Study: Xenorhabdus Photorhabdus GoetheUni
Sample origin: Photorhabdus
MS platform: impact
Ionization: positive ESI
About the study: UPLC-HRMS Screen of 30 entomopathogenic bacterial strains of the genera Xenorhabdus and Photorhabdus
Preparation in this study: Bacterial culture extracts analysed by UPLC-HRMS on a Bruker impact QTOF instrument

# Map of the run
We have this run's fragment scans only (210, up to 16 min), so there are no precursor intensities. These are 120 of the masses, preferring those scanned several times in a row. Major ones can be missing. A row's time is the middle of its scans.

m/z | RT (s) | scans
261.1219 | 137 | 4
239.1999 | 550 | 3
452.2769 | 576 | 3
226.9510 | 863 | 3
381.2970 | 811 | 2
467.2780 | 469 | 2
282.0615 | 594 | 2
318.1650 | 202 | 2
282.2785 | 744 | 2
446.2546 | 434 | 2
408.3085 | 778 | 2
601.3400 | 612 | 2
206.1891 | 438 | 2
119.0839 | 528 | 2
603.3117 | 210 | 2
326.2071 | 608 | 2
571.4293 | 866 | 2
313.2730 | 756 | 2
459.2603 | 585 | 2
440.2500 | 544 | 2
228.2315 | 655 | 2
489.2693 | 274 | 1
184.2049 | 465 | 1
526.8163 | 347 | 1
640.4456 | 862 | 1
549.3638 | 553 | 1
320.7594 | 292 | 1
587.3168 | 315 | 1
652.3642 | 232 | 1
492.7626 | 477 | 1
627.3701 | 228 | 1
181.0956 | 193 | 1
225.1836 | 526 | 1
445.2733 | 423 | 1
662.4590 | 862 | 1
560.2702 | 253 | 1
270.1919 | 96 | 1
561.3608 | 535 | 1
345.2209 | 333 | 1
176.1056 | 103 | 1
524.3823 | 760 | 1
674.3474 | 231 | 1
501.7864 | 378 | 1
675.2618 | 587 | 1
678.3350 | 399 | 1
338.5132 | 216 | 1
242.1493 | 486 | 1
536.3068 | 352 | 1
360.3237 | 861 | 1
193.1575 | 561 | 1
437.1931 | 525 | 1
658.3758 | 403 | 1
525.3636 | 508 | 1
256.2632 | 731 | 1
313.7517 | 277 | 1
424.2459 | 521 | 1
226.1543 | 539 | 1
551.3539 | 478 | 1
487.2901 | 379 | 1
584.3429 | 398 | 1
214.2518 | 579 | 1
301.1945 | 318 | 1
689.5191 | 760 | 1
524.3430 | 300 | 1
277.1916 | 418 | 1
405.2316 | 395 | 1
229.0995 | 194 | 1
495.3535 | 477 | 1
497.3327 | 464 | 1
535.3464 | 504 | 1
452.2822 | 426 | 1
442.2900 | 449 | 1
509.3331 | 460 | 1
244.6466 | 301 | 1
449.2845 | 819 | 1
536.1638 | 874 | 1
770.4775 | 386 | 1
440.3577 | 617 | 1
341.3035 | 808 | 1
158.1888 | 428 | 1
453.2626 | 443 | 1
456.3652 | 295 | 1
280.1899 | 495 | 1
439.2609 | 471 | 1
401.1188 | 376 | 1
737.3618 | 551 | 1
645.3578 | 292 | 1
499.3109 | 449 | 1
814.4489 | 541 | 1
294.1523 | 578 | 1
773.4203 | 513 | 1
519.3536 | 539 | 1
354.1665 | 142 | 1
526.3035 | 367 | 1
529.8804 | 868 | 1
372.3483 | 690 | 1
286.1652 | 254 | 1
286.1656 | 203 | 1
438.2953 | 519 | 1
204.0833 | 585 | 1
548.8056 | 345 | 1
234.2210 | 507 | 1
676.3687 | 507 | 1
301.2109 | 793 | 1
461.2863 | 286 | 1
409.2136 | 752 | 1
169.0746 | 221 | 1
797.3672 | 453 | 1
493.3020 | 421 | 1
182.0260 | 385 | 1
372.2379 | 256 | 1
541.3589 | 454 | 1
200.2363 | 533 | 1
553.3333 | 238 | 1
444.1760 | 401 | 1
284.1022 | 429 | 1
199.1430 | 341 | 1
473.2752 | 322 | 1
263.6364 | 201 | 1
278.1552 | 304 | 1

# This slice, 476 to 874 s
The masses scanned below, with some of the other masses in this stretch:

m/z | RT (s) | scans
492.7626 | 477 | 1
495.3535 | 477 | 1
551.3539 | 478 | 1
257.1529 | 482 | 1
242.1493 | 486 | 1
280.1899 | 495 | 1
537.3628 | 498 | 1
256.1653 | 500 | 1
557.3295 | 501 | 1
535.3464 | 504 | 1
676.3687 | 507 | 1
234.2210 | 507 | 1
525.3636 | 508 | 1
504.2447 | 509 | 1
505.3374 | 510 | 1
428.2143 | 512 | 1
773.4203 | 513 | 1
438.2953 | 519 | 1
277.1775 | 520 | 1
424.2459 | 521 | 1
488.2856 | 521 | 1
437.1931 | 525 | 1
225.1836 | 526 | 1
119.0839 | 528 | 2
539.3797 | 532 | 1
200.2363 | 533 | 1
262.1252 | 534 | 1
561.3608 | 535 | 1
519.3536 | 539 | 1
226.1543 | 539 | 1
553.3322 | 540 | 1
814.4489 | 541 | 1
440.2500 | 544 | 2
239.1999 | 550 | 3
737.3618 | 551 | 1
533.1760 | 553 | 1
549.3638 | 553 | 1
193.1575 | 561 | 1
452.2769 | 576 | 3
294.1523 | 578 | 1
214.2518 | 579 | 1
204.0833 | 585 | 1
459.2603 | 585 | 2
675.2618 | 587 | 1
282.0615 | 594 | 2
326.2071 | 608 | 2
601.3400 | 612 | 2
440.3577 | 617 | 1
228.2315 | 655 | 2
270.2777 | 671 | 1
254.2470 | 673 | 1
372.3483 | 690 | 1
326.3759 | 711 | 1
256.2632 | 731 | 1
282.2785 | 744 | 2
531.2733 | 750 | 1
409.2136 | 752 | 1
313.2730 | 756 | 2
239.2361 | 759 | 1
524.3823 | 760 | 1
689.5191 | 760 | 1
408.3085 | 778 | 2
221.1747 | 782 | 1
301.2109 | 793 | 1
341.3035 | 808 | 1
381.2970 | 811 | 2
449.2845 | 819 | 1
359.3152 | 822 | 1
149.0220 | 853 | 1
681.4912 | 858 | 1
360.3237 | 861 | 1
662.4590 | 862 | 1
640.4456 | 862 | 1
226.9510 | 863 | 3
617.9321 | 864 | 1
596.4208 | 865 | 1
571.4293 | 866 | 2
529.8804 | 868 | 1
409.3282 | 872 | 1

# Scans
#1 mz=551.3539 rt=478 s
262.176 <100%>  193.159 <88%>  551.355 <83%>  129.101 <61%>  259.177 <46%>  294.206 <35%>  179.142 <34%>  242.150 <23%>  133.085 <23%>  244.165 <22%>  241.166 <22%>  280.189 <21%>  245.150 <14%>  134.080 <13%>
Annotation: No confident match or formula.

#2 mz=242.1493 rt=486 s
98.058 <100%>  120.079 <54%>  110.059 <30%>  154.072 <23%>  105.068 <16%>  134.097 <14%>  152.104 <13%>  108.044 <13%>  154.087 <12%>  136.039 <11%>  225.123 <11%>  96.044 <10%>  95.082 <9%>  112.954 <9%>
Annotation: C11H20N3O3+ fits the precursor's mass; [M+H]+ of C11H19N3O3. Structure not assigned.
Assigned peaks:
- m/z 96.044 C5H6NO+
- m/z 98.058 C5H8NO+
- m/z 105.068 C8H9+
- m/z 108.044 C6H6NO+
- m/z 110.059 C6H8NO+
- m/z 120.079 C8H10N+
- m/z 134.097 C9H12N+
- m/z 152.104 C9H14NO+ loss of C2H6N2O2
- m/z 225.123 C11H17N2O3+ loss of NH3

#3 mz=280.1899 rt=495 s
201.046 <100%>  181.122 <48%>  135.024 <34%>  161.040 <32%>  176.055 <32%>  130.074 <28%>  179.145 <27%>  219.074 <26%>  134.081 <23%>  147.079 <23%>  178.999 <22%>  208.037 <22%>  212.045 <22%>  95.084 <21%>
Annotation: No confident match or formula.

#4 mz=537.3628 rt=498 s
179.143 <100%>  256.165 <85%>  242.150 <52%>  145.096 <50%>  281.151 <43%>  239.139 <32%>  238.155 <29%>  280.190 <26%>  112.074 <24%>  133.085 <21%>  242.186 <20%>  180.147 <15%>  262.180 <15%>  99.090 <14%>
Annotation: By mass alone: 99.090 C5H11N2+.

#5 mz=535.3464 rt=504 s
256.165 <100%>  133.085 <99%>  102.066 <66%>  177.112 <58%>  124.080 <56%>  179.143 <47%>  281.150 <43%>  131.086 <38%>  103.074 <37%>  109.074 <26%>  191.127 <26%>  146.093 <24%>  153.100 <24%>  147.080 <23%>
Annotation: Ion formula probably C28H47N4O6+. (p = 0.58).
Chance of each structure for C28H46N4O6 [M+H]+:
- Cepafungin I, CC(C)CCCCCC=CC=CC(=O)NC(C(=O)NC1CC(O)CCNC(=O)C=CC(C)NC1=O)C(C)O (21%)
- none of these (79%)
Assigned peaks:
- m/z 102.066 C3H8N3O+
- m/z 103.074 C5H11O2+
- m/z 109.074 C6H9N2+
- m/z 147.080 C10H11O+
- m/z 153.100 C8H13N2O+
- m/z 179.143 C12H19O+
- m/z 281.150 C19H21O2+

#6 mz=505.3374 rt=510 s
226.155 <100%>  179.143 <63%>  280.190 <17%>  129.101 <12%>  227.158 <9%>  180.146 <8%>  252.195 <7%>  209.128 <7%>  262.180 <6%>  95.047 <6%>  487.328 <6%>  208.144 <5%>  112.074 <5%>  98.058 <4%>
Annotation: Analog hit: *N=C(C(=O)NC1CC(O)CCNC(=O)C=CC(C)NC1=O)C(C)O with * = one 12:1 acyl chain | [M+H]+ | delta -15.9949 | -O. Formula C27H44N4O5, [M+H]+. Suggests one oxygen fewer (a deoxy form). The scaffold is a hypothesis.
Assigned peaks:
- m/z 98.058 C5H8NO+
- m/z 129.101 C6H13N2O+
- m/z 179.143 C12H19O+
- m/z 252.195 C15H26NO2+
- m/z 262.180 C16H24NO2+
- m/z 280.190 C16H26NO3+
- m/z 487.328 C27H43N4O4+ loss of H2O

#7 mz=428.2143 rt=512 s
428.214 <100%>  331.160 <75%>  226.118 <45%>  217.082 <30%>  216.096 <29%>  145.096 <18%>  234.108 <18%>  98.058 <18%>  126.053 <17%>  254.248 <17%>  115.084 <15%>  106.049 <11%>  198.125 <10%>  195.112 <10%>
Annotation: By mass alone: 115.084 C5H11N2O+. Candidate ion formulas, none certain: C23H30N3O5+, score 0.16.

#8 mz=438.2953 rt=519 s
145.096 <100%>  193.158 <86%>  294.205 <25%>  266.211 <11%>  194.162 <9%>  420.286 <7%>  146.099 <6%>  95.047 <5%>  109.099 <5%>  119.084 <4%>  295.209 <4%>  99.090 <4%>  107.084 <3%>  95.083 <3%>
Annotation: Candidate ion formulas, none certain: C23H40N3O5+, score 0.52. If right, neutral C23H39N3O5, [M+H]+. Under C23H40N3O5+: fragments: 420.286 C23H38N3O4+, 294.205 C17H28NO3+, 266.211 C16H28NO2+, 193.158 C13H21O+, 145.096 C6H13N2O2+, 119.084 C9H11+, 109.099 C8H13+.

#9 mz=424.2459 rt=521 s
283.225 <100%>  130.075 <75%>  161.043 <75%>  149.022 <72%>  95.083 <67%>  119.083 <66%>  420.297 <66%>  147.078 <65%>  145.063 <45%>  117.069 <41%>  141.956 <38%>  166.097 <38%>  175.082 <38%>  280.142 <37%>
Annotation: [M+H]+ of LPE 14:1, C19H38NO7P (rule-based lipid annotation). Double-bond position and branching are not determined.
Assigned peaks:
- m/z 95.083 C7H11+
- m/z 117.069 C9H9+
- m/z 119.083 C9H11+
- m/z 145.063 C10H9O+
- m/z 147.078 C10H11O+
- m/z 149.022 C8H5O3+
- m/z 283.225 C17H31O3+

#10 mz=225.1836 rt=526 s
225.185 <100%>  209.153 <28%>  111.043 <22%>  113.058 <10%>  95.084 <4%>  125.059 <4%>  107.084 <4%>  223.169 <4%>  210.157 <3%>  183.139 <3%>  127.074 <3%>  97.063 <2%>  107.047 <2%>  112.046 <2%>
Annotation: Ion C14H25O2+, likely [M+H]+ of C14H24O2; structure open. (p = 0.96).
Assigned peaks:
- m/z 95.084 C7H11+
- m/z 97.063 C6H9O+
- m/z 107.047 C7H7O+
- m/z 107.084 C8H11+
- m/z 111.043 C6H7O2+
- m/z 113.058 C6H9O2+
- m/z 125.059 C7H9O2+
- m/z 127.074 C7H11O2+ loss of C7H14
- m/z 209.153 C13H21O2+ loss of CH4
- m/z 225.185 C14H25O2+ precursor

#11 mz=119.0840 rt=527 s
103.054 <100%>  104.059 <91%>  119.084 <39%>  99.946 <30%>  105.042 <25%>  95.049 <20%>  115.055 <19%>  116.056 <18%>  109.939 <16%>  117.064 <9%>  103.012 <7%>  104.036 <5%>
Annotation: Ion formula probably C9H11+. (p = 0.90).
Assigned peaks:
- m/z 103.054 C8H7+ loss of CH4
- m/z 119.084 C9H11+ precursor

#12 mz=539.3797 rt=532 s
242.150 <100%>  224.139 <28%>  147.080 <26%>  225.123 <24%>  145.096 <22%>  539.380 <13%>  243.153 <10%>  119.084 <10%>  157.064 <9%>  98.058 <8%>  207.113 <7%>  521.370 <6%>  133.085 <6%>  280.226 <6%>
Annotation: Candidate ion formulas, none certain: C33H51N2O4+, score 0.77; C31H52N2NaO4+, score 0.14; C28H51N4O6+, score 0.09. If right, neutral C33H50N2O4, [M+H]+. Under C33H51N2O4+: peaks explained: 521.370 C33H49N2O3+, 280.226 C17H30NO2+, 242.150 C16H20NO+, 157.064 C11H9O+, 147.080 C10H11O+, 145.096 C6H13N2O2+, 119.084 C9H11+, 98.058 C5H8NO+.

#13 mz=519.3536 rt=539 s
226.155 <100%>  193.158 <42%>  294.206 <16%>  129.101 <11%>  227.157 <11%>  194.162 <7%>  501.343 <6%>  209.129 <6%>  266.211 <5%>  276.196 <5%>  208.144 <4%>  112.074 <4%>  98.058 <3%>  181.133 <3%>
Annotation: Ion C28H47N4O5+, likely [M+H]+ of C28H46N4O5; structure open. (p = 0.99).
Chance of each structure:
- CC(C)CCCCCC=CC=CC(=O)NC(C(=O)NC1CCCCNC(=O)C=CC(C)NC1=O)C(C)O as [M+H]+ (43%)
- CC(C)CCCCCC=CC=CC(=O)NC(C(=O)NC1CC(O)CCNC(=O)CCC(C)NC1=O)C(C)O as [M+H-H2O]+ (6%)
- none of these (51%)
Assigned peaks:
- m/z 112.074 C6H10NO+
- m/z 129.101 C6H13N2O+
- m/z 193.158 C13H21O+
- m/z 266.211 C16H28NO2+
- m/z 276.196 C17H26NO2+
- m/z 294.206 C17H28NO3+
- m/z 501.343 C28H45N4O4+ loss of H2O

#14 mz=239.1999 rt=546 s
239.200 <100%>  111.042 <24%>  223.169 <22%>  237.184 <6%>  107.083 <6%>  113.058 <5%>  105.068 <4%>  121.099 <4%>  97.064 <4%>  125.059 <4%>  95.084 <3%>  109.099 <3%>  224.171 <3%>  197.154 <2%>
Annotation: Ion C15H27O2+, likely [M+H]+ of C15H26O2; structure open. (p = 0.98).
Assigned peaks:
- m/z 95.084 C7H11+
- m/z 97.064 C6H9O+
- m/z 105.068 C8H9+
- m/z 107.083 C8H11+
- m/z 109.099 C8H13+
- m/z 111.042 C6H7O2+
- m/z 113.058 C6H9O2+
- m/z 121.099 C9H13+
- m/z 125.059 C7H9O2+
- m/z 197.154 C12H21O2+ loss of C3H6
- m/z 223.169 C14H23O2+ loss of CH4
- m/z 239.200 C15H27O2+ precursor

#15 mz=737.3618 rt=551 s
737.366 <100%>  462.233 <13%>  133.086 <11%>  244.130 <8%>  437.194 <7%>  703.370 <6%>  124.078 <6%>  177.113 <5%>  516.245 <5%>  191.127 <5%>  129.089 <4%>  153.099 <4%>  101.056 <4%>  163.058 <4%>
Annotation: Neutral losses: H2S to 703.370.

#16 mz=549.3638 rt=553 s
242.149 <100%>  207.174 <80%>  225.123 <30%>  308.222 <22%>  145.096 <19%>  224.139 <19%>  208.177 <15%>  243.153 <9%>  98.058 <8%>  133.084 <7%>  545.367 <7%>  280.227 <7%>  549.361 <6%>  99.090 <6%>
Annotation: [M+H]+ of C29H48N4O6; a weak lead is Glidobactin C, CCCCCCCCCC=CC=CC(=O)NC(C(=O)NC1CC(O)CCNC(=O)C=CC(C)NC1=O)C(C)O or something close to it. (p = 0.65).
Assigned peaks:
- m/z 98.058 C5H8NO+
- m/z 99.090 C5H11N2+
- m/z 145.096 C6H13N2O2+
- m/z 207.174 C14H23O+
- m/z 280.227 C17H30NO2+
- m/z 549.361 C29H49N4O6+ precursor

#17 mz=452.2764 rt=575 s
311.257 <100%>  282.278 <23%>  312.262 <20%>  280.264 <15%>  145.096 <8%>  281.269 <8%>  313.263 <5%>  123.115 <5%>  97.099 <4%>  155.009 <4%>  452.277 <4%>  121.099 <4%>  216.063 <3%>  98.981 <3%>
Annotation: Level 3: LPE 16:1 | C21H42NO7P | [M+H]+. Double-bond position and branching are not determined.
Assigned peaks:
- m/z 97.099 C7H13+
- m/z 123.115 C9H15+
- m/z 155.009 C3H8O5P+
- m/z 280.264 C18H34NO+
- m/z 282.278 C18H36NO+
- m/z 311.257 C19H35O3+
- m/z 452.277 C21H43NO7P+ precursor

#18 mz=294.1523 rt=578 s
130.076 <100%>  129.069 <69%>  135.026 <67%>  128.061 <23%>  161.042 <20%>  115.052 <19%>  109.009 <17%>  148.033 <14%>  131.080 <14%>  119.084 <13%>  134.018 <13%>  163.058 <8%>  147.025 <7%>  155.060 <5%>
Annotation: Ion formula probably C16H24NO2S+. (p = 0.70).
Assigned peaks:
- m/z 109.009 C6H5S+
- m/z 115.052 C9H7+
- m/z 119.084 C9H11+
- m/z 129.069 C10H9+
- m/z 135.026 C8H7S+
- m/z 147.025 C9H7S+
- m/z 163.058 C10H11S+

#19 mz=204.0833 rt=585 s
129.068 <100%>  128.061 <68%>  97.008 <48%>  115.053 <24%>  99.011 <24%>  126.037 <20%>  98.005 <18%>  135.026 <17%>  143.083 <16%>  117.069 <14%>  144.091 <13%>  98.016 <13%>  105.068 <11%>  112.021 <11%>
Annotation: Ion formula probably C12H14NS+. (p = 0.64).
Assigned peaks:
- m/z 97.008 C5H5S+
- m/z 98.005 C4H4NS+
- m/z 105.068 C8H9+ loss of C4H5NS
- m/z 112.021 C5H6NS+ loss of C7H8
- m/z 115.053 C9H7+ loss of C3H7NS
- m/z 117.069 C9H9+ loss of C3H5NS
- m/z 126.037 C6H8NS+ loss of C6H6
- m/z 129.068 C10H9+ loss of C2H5NS
- m/z 135.026 C8H7S+ loss of C4H7N
- m/z 143.083 C11H11+ loss of CH3NS

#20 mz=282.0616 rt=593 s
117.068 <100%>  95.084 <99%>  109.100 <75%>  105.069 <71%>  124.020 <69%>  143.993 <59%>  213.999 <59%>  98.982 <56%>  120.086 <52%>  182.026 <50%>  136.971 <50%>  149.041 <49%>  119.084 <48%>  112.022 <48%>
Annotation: Neutral losses: C5H8 to 213.999. Candidate ion formulas, none certain: C9H16NO7S+, score 0.12; C13H16NO2S2+, score 0.10.

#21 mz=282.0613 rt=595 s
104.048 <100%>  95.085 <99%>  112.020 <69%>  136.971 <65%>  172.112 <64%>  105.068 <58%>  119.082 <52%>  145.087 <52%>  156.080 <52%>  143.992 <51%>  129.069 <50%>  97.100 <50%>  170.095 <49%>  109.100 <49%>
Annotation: By mass alone: 129.069 C10H9+, 97.100 C7H13+. Candidate ion formulas, none certain: C13H16NO2S2+, score 0.38.

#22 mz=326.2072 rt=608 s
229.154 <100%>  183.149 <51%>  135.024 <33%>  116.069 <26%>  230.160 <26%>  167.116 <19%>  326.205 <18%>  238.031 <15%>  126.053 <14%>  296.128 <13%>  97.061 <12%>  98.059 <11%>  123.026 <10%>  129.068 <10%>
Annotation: Ion formula probably C16H28N3O4+. This spectrum alone may not be enough to confirm it. (p = 0.57).
Assigned peaks:
- m/z 98.059 C5H8NO+
- m/z 116.069 C5H10NO2+
- m/z 126.053 C6H8NO2+
- m/z 129.068 C10H9+
- m/z 167.116 C9H15N2O+
- m/z 183.149 C10H19N2O+
- m/z 229.154 C11H21N2O3+ loss of C5H7NO
- m/z 326.205 C16H28N3O4+ precursor

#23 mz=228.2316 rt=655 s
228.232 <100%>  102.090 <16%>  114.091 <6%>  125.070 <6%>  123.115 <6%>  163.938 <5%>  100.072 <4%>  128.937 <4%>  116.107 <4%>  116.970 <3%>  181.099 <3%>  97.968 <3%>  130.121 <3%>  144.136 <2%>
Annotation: Ion formula probably C14H30NO+.

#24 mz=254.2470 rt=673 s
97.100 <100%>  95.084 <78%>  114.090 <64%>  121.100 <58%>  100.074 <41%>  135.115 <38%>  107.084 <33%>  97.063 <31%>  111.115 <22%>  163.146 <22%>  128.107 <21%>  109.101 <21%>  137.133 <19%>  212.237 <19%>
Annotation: Ion formula C16H32NO+; adduct and structure open. (p = 1.00).
Assigned peaks:
- m/z 95.084 C7H11+
- m/z 97.063 C6H9O+
- m/z 97.100 C7H13+
- m/z 100.074 C5H10NO+
- m/z 107.084 C8H11+
- m/z 109.101 C8H13+
- m/z 111.115 C8H15+
- m/z 114.090 C6H12NO+
- m/z 121.100 C9H13+
- m/z 128.107 C7H14NO+
- m/z 135.115 C10H15+
- m/z 212.237 C14H30N+ loss of C2H2O

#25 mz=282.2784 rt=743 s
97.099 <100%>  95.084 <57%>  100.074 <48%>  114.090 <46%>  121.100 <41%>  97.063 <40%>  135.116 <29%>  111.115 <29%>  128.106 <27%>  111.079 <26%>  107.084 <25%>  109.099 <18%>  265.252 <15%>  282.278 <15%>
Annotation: Level 3: C18H35NO | [M+H]+ | FA 18:1 amide or isomer. The chain is known only by its carbons and double bonds.
Assigned peaks:
- m/z 95.084 C7H11+
- m/z 97.063 C6H9O+
- m/z 97.099 C7H13+
- m/z 100.074 C5H10NO+
- m/z 107.084 C8H11+
- m/z 109.099 C8H13+
- m/z 111.079 C7H11O+
- m/z 111.115 C8H15+
- m/z 114.090 C6H12NO+
- m/z 121.100 C9H13+
- m/z 128.106 C7H14NO+
- m/z 135.116 C10H15+
- m/z 265.252 C18H33O+ loss of NH3
- m/z 282.278 C18H36NO+ precursor

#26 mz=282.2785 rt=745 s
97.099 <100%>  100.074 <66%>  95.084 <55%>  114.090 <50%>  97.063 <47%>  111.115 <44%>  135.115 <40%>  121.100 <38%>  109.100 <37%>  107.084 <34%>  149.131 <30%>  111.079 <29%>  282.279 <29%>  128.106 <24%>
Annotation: Ion formula C18H36NO+; adduct and structure open. (p = 1.00).
Assigned peaks:
- m/z 95.084 C7H11+
- m/z 97.063 C6H9O+
- m/z 97.099 C7H13+
- m/z 100.074 C5H10NO+
- m/z 107.084 C8H11+
- m/z 109.100 C8H13+
- m/z 111.079 C7H11O+
- m/z 111.115 C8H15+
- m/z 114.090 C6H12NO+
- m/z 121.100 C9H13+
- m/z 128.106 C7H14NO+
- m/z 135.115 C10H15+
- m/z 149.131 C11H17+
- m/z 282.279 C18H36NO+ precursor

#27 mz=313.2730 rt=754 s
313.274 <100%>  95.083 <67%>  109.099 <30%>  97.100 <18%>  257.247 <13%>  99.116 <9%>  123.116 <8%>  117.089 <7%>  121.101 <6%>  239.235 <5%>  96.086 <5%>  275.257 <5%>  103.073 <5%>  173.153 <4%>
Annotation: Likely the lipid MG 16:0 (C19H38O4, [M+H-H2O]+). (p = 0.71).
Assigned peaks:
- m/z 95.083 C7H11+
- m/z 97.100 C7H13+
- m/z 99.116 C7H15+
- m/z 103.073 C5H11O2+
- m/z 109.099 C8H13+
- m/z 117.089 C6H13O2+
- m/z 121.101 C9H13+
- m/z 123.116 C9H15+
- m/z 173.153 C10H21O2+
- m/z 239.235 C16H31O+ loss of C3H6O2
- m/z 257.247 C16H33O2+ loss of C3H4O
- m/z 275.257 C16H35O3+ loss of C3H2
- m/z 313.274 C19H37O3+ precursor

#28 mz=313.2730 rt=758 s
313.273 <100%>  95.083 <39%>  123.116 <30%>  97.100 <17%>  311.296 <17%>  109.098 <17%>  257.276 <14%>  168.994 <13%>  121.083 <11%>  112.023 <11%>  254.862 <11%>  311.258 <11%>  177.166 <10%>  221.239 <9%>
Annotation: Ion formula probably C19H37O3+.

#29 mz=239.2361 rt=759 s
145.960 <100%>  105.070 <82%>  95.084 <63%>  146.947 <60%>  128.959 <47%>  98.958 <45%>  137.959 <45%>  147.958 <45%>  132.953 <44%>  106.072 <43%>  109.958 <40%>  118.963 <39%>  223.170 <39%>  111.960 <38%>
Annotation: Ion formula probably C16H31O+. This scan alone may not settle the call. Much of the strong signal is not assigned to this ion.

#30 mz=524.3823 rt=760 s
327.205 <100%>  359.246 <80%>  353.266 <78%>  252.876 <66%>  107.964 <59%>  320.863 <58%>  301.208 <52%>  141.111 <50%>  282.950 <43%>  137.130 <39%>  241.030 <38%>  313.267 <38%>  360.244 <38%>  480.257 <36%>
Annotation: Unknown.

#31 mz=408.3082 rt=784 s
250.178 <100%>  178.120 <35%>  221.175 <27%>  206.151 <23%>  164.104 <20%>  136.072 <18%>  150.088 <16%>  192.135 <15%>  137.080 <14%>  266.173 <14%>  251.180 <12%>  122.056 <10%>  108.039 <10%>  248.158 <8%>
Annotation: Candidate ion formulas, none certain: C24H42NO4+, score 0.88. Under C24H42NO4+: assigned ions: 266.173 C15H24NO3+, 250.178 C15H24NO2+, 206.151 C13H20NO+, 192.135 C12H18NO+, 178.120 C11H16NO+, 164.104 C10H14NO+, 150.088 C9H12NO+, 137.080 C5H13O4+.

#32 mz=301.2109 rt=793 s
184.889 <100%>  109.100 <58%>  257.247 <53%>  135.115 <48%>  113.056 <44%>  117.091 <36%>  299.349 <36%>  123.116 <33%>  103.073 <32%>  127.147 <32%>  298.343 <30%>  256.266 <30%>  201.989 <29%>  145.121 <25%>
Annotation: By mass alone: 127.147 C9H19+, 117.091 C6H13O2+.

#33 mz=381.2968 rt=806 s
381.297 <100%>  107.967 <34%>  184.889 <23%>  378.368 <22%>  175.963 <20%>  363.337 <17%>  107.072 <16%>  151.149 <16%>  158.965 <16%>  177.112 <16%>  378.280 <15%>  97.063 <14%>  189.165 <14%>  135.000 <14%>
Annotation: Ion formula C21H42NaO4+; adduct and structure open. Another ion of the same compound would help confirm this. Much of the strong signal is not assigned to this ion.

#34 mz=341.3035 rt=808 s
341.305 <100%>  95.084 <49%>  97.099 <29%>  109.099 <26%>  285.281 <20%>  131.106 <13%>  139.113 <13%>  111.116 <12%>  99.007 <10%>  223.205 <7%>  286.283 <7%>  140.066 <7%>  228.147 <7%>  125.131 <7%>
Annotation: Ion formula probably C21H41O3+. (p = 0.82).
Assigned peaks:
- m/z 95.084 C7H11+
- m/z 97.099 C7H13+
- m/z 109.099 C8H13+
- m/z 111.116 C8H15+
- m/z 125.131 C9H17+
- m/z 131.106 C7H15O2+
- m/z 223.205 C15H27O+
- m/z 341.305 C21H41O3+ precursor

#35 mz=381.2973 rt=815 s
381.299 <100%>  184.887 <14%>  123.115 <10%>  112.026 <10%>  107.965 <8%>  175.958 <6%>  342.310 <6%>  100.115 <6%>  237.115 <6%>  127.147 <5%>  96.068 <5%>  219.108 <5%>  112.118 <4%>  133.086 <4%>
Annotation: Ion formula C21H42NaO4+; adduct and structure open. This scan alone may not settle the call.

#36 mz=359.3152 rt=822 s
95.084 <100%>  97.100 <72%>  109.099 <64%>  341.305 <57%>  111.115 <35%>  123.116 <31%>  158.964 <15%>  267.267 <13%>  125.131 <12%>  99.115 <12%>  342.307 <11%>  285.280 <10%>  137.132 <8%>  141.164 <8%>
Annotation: Likely the lipid MG 18:0 (C21H42O4, [M+H]+). (p = 0.88).
Assigned peaks:
- m/z 95.084 C7H11+
- m/z 97.100 C7H13+
- m/z 99.115 C7H15+
- m/z 109.099 C8H13+
- m/z 111.115 C8H15+
- m/z 123.116 C9H15+
- m/z 125.131 C9H17+
- m/z 137.132 C10H17+
- m/z 141.164 C10H21+
- m/z 267.267 C18H35O+ loss of C3H8O3
- m/z 341.305 C21H41O3+ loss of H2O

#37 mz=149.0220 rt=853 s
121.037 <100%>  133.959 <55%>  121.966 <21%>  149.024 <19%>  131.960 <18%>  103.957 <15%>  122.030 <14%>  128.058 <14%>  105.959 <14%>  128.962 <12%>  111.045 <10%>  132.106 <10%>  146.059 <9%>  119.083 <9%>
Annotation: Ion formula probably C8H5O3+. This scan alone may not settle the call. Much of the strong signal is not assigned to this ion.

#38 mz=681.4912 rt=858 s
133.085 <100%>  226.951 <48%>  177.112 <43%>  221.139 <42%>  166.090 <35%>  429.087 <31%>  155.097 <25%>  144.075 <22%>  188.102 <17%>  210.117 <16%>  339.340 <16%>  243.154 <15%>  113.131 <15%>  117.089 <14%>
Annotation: By mass alone: 113.131 C8H17+.

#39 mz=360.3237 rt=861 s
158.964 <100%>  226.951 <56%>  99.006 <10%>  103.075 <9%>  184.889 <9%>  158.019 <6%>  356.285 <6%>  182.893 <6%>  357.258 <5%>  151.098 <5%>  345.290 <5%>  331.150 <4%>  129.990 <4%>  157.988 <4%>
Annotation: Ion formula probably C22H43NNaO+. Another ion of the same compound would help confirm this. Much of the strong signal is not assigned to this ion.

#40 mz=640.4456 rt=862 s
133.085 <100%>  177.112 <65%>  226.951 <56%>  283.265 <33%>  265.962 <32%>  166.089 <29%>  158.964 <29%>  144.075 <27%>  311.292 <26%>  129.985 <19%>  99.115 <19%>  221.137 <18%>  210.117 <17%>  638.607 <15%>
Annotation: By mass alone: 99.115 C7H15+.

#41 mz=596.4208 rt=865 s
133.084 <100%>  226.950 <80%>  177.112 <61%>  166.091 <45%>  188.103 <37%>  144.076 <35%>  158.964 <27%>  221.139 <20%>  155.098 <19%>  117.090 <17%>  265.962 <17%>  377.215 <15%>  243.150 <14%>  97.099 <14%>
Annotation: By mass alone: 97.099 C7H13+.

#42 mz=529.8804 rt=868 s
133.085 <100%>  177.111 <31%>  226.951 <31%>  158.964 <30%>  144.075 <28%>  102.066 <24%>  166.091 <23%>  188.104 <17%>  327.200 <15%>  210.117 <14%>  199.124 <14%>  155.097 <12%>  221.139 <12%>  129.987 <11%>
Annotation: Unknown.

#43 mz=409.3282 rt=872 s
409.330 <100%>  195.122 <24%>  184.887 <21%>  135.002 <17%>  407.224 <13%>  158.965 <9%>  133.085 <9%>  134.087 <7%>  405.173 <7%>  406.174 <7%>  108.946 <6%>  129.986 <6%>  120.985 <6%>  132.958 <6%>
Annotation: Ion formula probably C23H46NaO4+. Another ion of the same compound would help confirm this.

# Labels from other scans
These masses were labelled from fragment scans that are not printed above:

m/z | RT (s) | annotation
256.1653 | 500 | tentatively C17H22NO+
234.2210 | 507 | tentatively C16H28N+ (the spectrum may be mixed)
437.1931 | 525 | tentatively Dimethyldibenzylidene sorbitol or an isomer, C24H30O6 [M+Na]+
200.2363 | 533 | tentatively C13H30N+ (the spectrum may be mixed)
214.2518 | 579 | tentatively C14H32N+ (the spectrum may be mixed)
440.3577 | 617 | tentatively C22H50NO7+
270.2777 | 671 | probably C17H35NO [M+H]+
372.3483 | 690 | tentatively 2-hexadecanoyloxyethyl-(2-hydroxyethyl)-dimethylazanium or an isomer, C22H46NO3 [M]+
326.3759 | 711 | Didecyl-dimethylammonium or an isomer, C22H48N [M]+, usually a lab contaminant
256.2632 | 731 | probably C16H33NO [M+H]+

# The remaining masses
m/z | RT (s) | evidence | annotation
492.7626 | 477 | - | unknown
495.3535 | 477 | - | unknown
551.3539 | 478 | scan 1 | unknown
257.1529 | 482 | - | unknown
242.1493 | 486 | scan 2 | probably C11H19N3O3 [M+H]+
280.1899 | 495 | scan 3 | unknown
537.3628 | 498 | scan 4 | unknown
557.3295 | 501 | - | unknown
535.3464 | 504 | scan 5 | tentatively C28H47N4O6+
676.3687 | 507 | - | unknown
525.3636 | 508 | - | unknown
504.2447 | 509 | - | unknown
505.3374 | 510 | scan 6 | probably C27H44N4O5 [M+H]+
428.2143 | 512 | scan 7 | unknown
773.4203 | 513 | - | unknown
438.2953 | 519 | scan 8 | unknown
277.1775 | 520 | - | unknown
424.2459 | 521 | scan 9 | LPE 14:1, C19H38NO7P [M+H]+
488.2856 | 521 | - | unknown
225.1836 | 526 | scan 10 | probably C14H24O2 [M+H]+
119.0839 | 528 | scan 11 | tentatively C9H11+
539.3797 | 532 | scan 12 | unknown
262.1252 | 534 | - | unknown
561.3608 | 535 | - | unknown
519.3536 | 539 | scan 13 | probably C28H46N4O5 [M+H]+
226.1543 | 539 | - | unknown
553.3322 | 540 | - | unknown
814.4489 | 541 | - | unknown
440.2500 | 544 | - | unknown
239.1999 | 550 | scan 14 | probably C15H26O2 [M+H]+
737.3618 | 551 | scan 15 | unknown
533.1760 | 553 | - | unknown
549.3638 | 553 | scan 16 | tentatively Glidobactin C or an isomer, C29H48N4O6 [M+H]+
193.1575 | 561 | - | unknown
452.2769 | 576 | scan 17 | LPE 16:1, C21H42NO7P [M+H]+
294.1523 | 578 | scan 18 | tentatively C16H24NO2S+
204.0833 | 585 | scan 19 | tentatively C12H14NS+
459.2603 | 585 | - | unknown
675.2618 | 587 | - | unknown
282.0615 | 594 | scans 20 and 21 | unknown
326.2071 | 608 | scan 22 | tentatively C16H28N3O4+
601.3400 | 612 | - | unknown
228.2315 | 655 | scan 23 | tentatively C14H30NO+
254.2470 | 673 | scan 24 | C16H32NO+
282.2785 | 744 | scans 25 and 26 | tentatively FA 18:1 amide or an isomer, C18H35NO [M+H]+, usually a lab contaminant
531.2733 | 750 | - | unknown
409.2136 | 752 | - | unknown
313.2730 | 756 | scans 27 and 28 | likely MG 16:0, C19H38O4 [M+H-H2O]+
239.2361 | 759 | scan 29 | tentatively C16H31O+ (the spectrum may be mixed)
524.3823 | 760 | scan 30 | unknown
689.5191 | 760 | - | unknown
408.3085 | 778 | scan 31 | unknown
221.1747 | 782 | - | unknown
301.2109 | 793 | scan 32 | unknown
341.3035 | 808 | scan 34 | tentatively C21H41O3+
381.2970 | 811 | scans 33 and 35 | probably C21H42NaO4+ (the spectrum may be mixed)
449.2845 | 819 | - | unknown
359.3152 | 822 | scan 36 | likely MG 18:0, C21H42O4 [M+H]+
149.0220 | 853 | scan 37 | tentatively C8H5O3+ (the spectrum may be mixed)
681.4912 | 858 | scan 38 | unknown
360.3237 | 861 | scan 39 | tentatively C22H43NNaO+ (the spectrum may be mixed)
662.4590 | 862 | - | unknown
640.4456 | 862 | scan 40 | unknown
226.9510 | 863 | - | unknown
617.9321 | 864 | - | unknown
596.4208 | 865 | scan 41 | unknown
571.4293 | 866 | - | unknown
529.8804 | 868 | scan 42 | unknown
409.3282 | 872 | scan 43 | tentatively C23H46NaO4+